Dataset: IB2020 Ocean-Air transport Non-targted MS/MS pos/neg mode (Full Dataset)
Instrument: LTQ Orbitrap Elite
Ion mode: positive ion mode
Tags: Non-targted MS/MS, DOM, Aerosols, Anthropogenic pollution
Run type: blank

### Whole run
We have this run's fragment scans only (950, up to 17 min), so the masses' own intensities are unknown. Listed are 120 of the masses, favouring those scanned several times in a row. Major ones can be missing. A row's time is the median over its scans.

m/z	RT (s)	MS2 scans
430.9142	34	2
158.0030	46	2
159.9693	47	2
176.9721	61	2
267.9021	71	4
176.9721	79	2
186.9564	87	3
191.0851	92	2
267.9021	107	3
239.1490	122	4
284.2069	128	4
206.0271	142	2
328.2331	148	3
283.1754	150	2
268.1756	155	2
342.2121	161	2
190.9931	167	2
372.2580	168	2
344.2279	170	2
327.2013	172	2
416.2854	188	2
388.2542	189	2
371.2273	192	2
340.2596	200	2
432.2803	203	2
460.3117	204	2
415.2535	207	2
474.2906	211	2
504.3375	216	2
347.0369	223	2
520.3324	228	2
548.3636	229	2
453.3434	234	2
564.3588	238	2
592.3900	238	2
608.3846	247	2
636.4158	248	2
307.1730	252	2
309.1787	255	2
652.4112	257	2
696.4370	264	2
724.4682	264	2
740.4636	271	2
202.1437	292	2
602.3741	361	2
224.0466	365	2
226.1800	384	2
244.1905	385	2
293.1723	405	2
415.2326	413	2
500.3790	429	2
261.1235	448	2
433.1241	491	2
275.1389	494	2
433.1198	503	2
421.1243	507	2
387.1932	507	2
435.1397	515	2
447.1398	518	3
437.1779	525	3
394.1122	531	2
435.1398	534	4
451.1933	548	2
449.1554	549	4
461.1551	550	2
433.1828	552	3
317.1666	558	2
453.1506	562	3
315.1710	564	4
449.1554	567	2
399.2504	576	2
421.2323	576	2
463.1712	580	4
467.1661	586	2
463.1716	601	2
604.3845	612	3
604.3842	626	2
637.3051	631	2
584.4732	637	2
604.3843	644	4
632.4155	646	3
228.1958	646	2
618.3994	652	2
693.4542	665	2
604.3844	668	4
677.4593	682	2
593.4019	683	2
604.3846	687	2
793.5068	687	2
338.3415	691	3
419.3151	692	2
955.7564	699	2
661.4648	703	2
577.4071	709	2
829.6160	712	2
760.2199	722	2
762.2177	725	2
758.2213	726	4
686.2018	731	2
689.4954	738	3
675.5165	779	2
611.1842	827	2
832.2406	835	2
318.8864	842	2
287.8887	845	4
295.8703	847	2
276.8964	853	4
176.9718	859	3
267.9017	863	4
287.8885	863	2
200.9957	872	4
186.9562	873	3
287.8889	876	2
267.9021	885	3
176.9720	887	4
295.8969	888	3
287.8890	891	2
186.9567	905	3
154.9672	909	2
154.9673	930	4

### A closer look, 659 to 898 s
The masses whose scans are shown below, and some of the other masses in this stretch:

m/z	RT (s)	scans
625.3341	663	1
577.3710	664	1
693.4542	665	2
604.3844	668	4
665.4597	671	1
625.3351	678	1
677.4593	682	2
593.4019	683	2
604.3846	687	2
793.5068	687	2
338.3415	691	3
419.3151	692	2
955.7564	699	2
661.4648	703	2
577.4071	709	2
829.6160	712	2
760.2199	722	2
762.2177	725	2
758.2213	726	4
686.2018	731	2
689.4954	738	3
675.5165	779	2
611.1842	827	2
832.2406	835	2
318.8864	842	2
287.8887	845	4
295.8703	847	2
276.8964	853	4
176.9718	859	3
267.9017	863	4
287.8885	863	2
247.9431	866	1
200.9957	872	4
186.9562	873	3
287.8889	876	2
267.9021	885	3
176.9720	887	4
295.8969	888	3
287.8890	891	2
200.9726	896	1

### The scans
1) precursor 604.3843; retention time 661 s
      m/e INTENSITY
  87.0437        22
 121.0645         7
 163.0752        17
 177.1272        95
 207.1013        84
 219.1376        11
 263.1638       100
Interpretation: [M+NH4]+ of C34H50O8, probably Cc1cc(CCC(=O)OCCOCCOCCOC(=O)CCc2cc(C)c(O)c(C(C)(C)C)c2)cc(C(C)(C)C)c1O. Estimated probability 0.85.
Assigned peaks:
87.0437 = C4H7O2+
121.0645 = C8H9O+
163.0752 = C10H11O2+
177.1272 = C12H17O+
207.1013 = C12H15O3+
219.1376 = C14H19O2+
263.1638 = C16H23O3+
Chance of each structure for C34H50O8 [M+NH4]+:
Cc1cc(CCC(=O)OCCOCCOCCOC(=O)CCc2cc(C)c(O)c(C(C)(C)C)c2)cc(C(C)(C)C)c1O 85%
not listed 15%

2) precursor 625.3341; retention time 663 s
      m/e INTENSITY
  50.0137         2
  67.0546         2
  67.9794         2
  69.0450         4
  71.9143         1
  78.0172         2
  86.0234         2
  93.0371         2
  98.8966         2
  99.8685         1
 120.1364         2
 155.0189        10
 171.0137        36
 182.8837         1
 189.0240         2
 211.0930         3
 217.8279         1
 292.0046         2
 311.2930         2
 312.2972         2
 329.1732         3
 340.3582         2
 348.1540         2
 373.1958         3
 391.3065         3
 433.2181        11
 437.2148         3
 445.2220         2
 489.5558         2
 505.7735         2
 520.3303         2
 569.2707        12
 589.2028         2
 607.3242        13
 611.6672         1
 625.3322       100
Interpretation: Formula candidates: C31H49N2O11+ 0.11. Mass differences fit H2O to 607.3242, C4H8 to 569.2707.

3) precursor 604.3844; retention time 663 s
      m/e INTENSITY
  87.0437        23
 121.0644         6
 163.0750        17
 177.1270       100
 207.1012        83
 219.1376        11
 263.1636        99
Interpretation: [M+NH4]+ of C34H50O8, probably Cc1cc(CCC(=O)OCCOCCOCCOC(=O)CCc2cc(C)c(O)c(C(C)(C)C)c2)cc(C(C)(C)C)c1O. Estimated probability 0.85.
Assigned peaks:
87.0437 = C4H7O2+
121.0644 = C8H9O+
163.0750 = C10H11O2+
177.1270 = C12H17O+
207.1012 = C12H15O3+
219.1376 = C14H19O2+
263.1636 = C16H23O3+
Chance of each structure for C34H50O8 [M+NH4]+:
Cc1cc(CCC(=O)OCCOCCOCCOC(=O)CCc2cc(C)c(O)c(C(C)(C)C)c2)cc(C(C)(C)C)c1O 85%
not listed 15%

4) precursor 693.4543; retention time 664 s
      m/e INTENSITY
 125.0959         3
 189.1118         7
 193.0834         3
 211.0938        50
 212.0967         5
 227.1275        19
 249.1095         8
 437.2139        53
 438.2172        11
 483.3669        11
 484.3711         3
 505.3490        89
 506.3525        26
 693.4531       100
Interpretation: Ion formula probably C37H66NaO10+.
Assigned peaks:
189.1118 = C9H17O4+
211.0938 = C9H16NaO4+
227.1275 = C12H19O4+
249.1095 = C12H18NaO4+
437.2139 = C21H34NaO8+
693.4531 = C37H66NaO10+ (precursor)

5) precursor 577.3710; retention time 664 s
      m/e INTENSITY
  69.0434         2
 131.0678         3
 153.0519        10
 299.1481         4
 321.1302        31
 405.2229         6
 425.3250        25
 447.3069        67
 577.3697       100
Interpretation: Ion formula probably C31H54NaO8+.
Assigned peaks:
153.0519 = C6H10NaO3+
299.1481 = C15H23O6+
321.1302 = C15H22NaO6+
405.2229 = C21H34NaO6+
577.3697 = C31H54NaO8+ (precursor)

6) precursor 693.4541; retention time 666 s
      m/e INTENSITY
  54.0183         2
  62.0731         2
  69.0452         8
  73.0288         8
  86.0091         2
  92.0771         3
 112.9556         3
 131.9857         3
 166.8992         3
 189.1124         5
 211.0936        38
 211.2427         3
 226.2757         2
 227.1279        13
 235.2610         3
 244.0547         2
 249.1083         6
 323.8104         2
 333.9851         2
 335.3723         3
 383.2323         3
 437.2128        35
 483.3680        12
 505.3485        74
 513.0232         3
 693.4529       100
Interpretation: Ion formula probably C37H66NaO10+.
Assigned peaks:
73.0288 = C3H5O2+
189.1124 = C9H17O4+
211.0936 = C9H16NaO4+
227.1279 = C12H19O4+
249.1083 = C12H18NaO4+
437.2128 = C21H34NaO8+
693.4529 = C37H66NaO10+ (precursor)

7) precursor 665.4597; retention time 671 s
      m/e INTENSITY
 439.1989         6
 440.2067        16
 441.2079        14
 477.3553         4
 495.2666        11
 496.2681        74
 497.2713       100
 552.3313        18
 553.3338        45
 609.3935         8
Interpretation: Ion formula probably C42H64O4P+. What was isolated is the M+2 isotope of that ion.

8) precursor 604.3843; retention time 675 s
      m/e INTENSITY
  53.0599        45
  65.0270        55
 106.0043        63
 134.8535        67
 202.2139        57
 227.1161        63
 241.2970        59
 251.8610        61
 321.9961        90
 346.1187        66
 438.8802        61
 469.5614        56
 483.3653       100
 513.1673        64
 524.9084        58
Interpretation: The ion is C34H54NO8+. This scan alone may not settle the call.

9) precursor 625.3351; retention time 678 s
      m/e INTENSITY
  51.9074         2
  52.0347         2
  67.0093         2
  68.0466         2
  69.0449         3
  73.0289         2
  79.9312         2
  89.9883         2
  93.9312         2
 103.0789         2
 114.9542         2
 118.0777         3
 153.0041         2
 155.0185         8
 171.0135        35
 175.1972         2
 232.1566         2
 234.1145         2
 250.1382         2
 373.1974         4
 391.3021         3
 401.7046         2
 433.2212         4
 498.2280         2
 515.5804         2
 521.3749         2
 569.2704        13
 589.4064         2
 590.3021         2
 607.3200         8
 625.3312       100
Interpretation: Mass differences fit C4H8 to 569.2704.

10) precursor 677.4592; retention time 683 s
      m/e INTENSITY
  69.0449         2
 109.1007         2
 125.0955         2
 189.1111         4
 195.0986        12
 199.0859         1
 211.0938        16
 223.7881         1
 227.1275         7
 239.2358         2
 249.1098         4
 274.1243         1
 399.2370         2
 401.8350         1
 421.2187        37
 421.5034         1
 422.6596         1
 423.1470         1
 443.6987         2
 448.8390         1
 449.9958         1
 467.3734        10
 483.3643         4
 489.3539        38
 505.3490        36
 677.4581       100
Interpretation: Ion formula probably C37H66NaO9+.
Assigned peaks:
109.1007 = C8H13+
125.0955 = C8H13O+
189.1111 = C9H17O4+
195.0986 = C9H16NaO3+
211.0938 = C9H16NaO4+
227.1275 = C12H19O4+
239.2358 = C16H31O+
421.2187 = C21H34NaO7+
467.3734 = C28H51O5+
677.4581 = C37H66NaO9+ (precursor)

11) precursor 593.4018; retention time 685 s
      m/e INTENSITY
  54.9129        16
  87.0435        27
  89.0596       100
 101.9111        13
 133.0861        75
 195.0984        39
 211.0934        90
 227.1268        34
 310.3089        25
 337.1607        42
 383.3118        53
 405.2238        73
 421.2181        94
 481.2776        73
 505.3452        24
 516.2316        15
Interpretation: Ion formula probably C32H58NaO8+.
Assigned peaks:
87.0435 = C4H7O2+
195.0984 = C9H16NaO3+
211.0934 = C9H16NaO4+
227.1268 = C12H19O4+
337.1607 = C16H26NaO6+
405.2238 = C21H34NaO6+
421.2181 = C21H34NaO7+
481.2776 = C24H42NaO8+
505.3452 = C28H50NaO6+

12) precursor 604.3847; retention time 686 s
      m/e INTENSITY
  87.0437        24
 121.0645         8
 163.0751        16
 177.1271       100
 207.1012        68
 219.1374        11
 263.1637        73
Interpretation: [M+NH4]+ of C34H50O8, probably Cc1cc(CCC(=O)OCCOCCOCCOC(=O)CCc2cc(C)c(O)c(C(C)(C)C)c2)cc(C(C)(C)C)c1O. Estimated probability 0.85. Likely class: Benzene and substituted derivatives.
Assigned peaks:
87.0437 = C4H7O2+
121.0645 = C8H9O+
163.0751 = C10H11O2+
177.1271 = C12H17O+
207.1012 = C12H15O3+
219.1374 = C14H19O2+
263.1637 = C16H23O3+
Chance of each structure for C34H50O8 [M+NH4]+:
Cc1cc(CCC(=O)OCCOCCOCCOC(=O)CCc2cc(C)c(O)c(C(C)(C)C)c2)cc(C(C)(C)C)c1O 85%
not listed 15%

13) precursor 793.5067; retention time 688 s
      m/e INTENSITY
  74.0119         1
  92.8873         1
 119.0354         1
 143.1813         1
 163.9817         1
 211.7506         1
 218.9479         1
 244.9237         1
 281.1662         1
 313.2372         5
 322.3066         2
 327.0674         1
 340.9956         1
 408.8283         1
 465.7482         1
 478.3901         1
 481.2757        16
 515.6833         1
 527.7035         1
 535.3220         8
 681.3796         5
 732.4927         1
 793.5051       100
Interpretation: Likely formula C42H74O12 ([M+Na]+, ion C42H74NaO12+). Another ion of the same compound would help confirm this. Estimated probability 0.71.
Assigned peaks:
313.2372 = C18H33O4+
327.0674 = C12H16NaO9+
681.3796 = C34H58NaO12+
793.5051 = C42H74NaO12+ (precursor)

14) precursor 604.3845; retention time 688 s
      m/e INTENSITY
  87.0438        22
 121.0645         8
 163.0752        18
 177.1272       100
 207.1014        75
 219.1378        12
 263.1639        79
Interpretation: [M+NH4]+ of C34H50O8, probably Cc1cc(CCC(=O)OCCOCCOCCOC(=O)CCc2cc(C)c(O)c(C(C)(C)C)c2)cc(C(C)(C)C)c1O. Estimated probability 0.85.
Assigned peaks:
87.0438 = C4H7O2+
121.0645 = C8H9O+
163.0752 = C10H11O2+
177.1272 = C12H17O+
207.1014 = C12H15O3+
219.1378 = C14H19O2+
263.1639 = C16H23O3+
Chance of each structure for C34H50O8 [M+NH4]+:
Cc1cc(CCC(=O)OCCOCCOCCOC(=O)CCc2cc(C)c(O)c(C(C)(C)C)c2)cc(C(C)(C)C)c1O 85%
not listed 15%

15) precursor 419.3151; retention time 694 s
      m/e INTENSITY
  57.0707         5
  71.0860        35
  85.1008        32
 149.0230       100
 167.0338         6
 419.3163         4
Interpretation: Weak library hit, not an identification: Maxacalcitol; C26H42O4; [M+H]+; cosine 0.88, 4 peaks. Formula candidates: C26H43O4+ 0.86. If right, neutral C26H42O4, [M+H]+. If C26H43O4+: fragment formulas: 167.0338 C8H7O4+, 149.0230 C8H5O3+, 85.1008 C6H13+, 71.0860 C5H11+, 57.0707 C4H9+.

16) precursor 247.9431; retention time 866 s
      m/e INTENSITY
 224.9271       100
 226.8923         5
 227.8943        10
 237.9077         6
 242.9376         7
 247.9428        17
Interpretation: Reads as inorganic or metal-containing ion. Estimated probability 0.80.

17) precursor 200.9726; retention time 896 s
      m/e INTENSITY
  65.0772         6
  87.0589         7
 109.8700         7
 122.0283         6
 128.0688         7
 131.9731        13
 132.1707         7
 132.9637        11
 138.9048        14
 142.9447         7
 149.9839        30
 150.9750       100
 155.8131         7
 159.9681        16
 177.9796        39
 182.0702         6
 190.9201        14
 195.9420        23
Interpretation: Reads as inorganic or metal-containing ion. Estimated probability 0.80.

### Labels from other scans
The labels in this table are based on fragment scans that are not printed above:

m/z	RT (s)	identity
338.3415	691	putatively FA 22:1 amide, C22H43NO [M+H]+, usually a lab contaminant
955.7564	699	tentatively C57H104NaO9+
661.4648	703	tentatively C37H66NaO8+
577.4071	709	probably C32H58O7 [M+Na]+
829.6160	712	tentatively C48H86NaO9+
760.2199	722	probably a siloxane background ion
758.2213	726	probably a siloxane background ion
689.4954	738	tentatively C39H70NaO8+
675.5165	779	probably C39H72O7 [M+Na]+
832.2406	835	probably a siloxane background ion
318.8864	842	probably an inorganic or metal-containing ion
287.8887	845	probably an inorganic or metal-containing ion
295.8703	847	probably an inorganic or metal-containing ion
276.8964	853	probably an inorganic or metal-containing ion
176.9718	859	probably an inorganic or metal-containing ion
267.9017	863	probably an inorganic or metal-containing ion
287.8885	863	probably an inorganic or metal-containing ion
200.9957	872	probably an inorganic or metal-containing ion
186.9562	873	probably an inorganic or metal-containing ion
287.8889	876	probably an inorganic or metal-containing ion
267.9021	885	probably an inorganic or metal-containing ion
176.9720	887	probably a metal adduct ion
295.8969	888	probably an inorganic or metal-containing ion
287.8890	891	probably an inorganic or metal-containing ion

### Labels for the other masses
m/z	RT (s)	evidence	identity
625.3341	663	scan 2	not assigned
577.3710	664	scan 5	tentatively C31H54NaO8+
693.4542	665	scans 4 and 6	tentatively C37H66NaO10+
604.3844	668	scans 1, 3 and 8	likely Cc1cc(CCC(=O)OCCOCCOCCOC(=O)CCc2cc(C)c(O)c(C(C)(C)C)c2)cc(C(C)(C)C)c1O, C34H50O8 [M+NH4]+, usually a lab contaminant
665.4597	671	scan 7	perhaps an isotope peak of C42H64O4P+
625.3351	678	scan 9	not assigned
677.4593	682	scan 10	tentatively C37H66NaO9+
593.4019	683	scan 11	tentatively C32H58NaO8+
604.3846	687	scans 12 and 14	likely Cc1cc(CCC(=O)OCCOCCOCCOC(=O)CCc2cc(C)c(O)c(C(C)(C)C)c2)cc(C(C)(C)C)c1O, C34H50O8 [M+NH4]+, usually a lab contaminant
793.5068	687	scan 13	probably C42H74O12 [M+Na]+
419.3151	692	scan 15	not assigned
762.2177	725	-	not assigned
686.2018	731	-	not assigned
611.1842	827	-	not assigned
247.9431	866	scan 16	probably an inorganic or metal-containing ion
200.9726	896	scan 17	probably an inorganic or metal-containing ion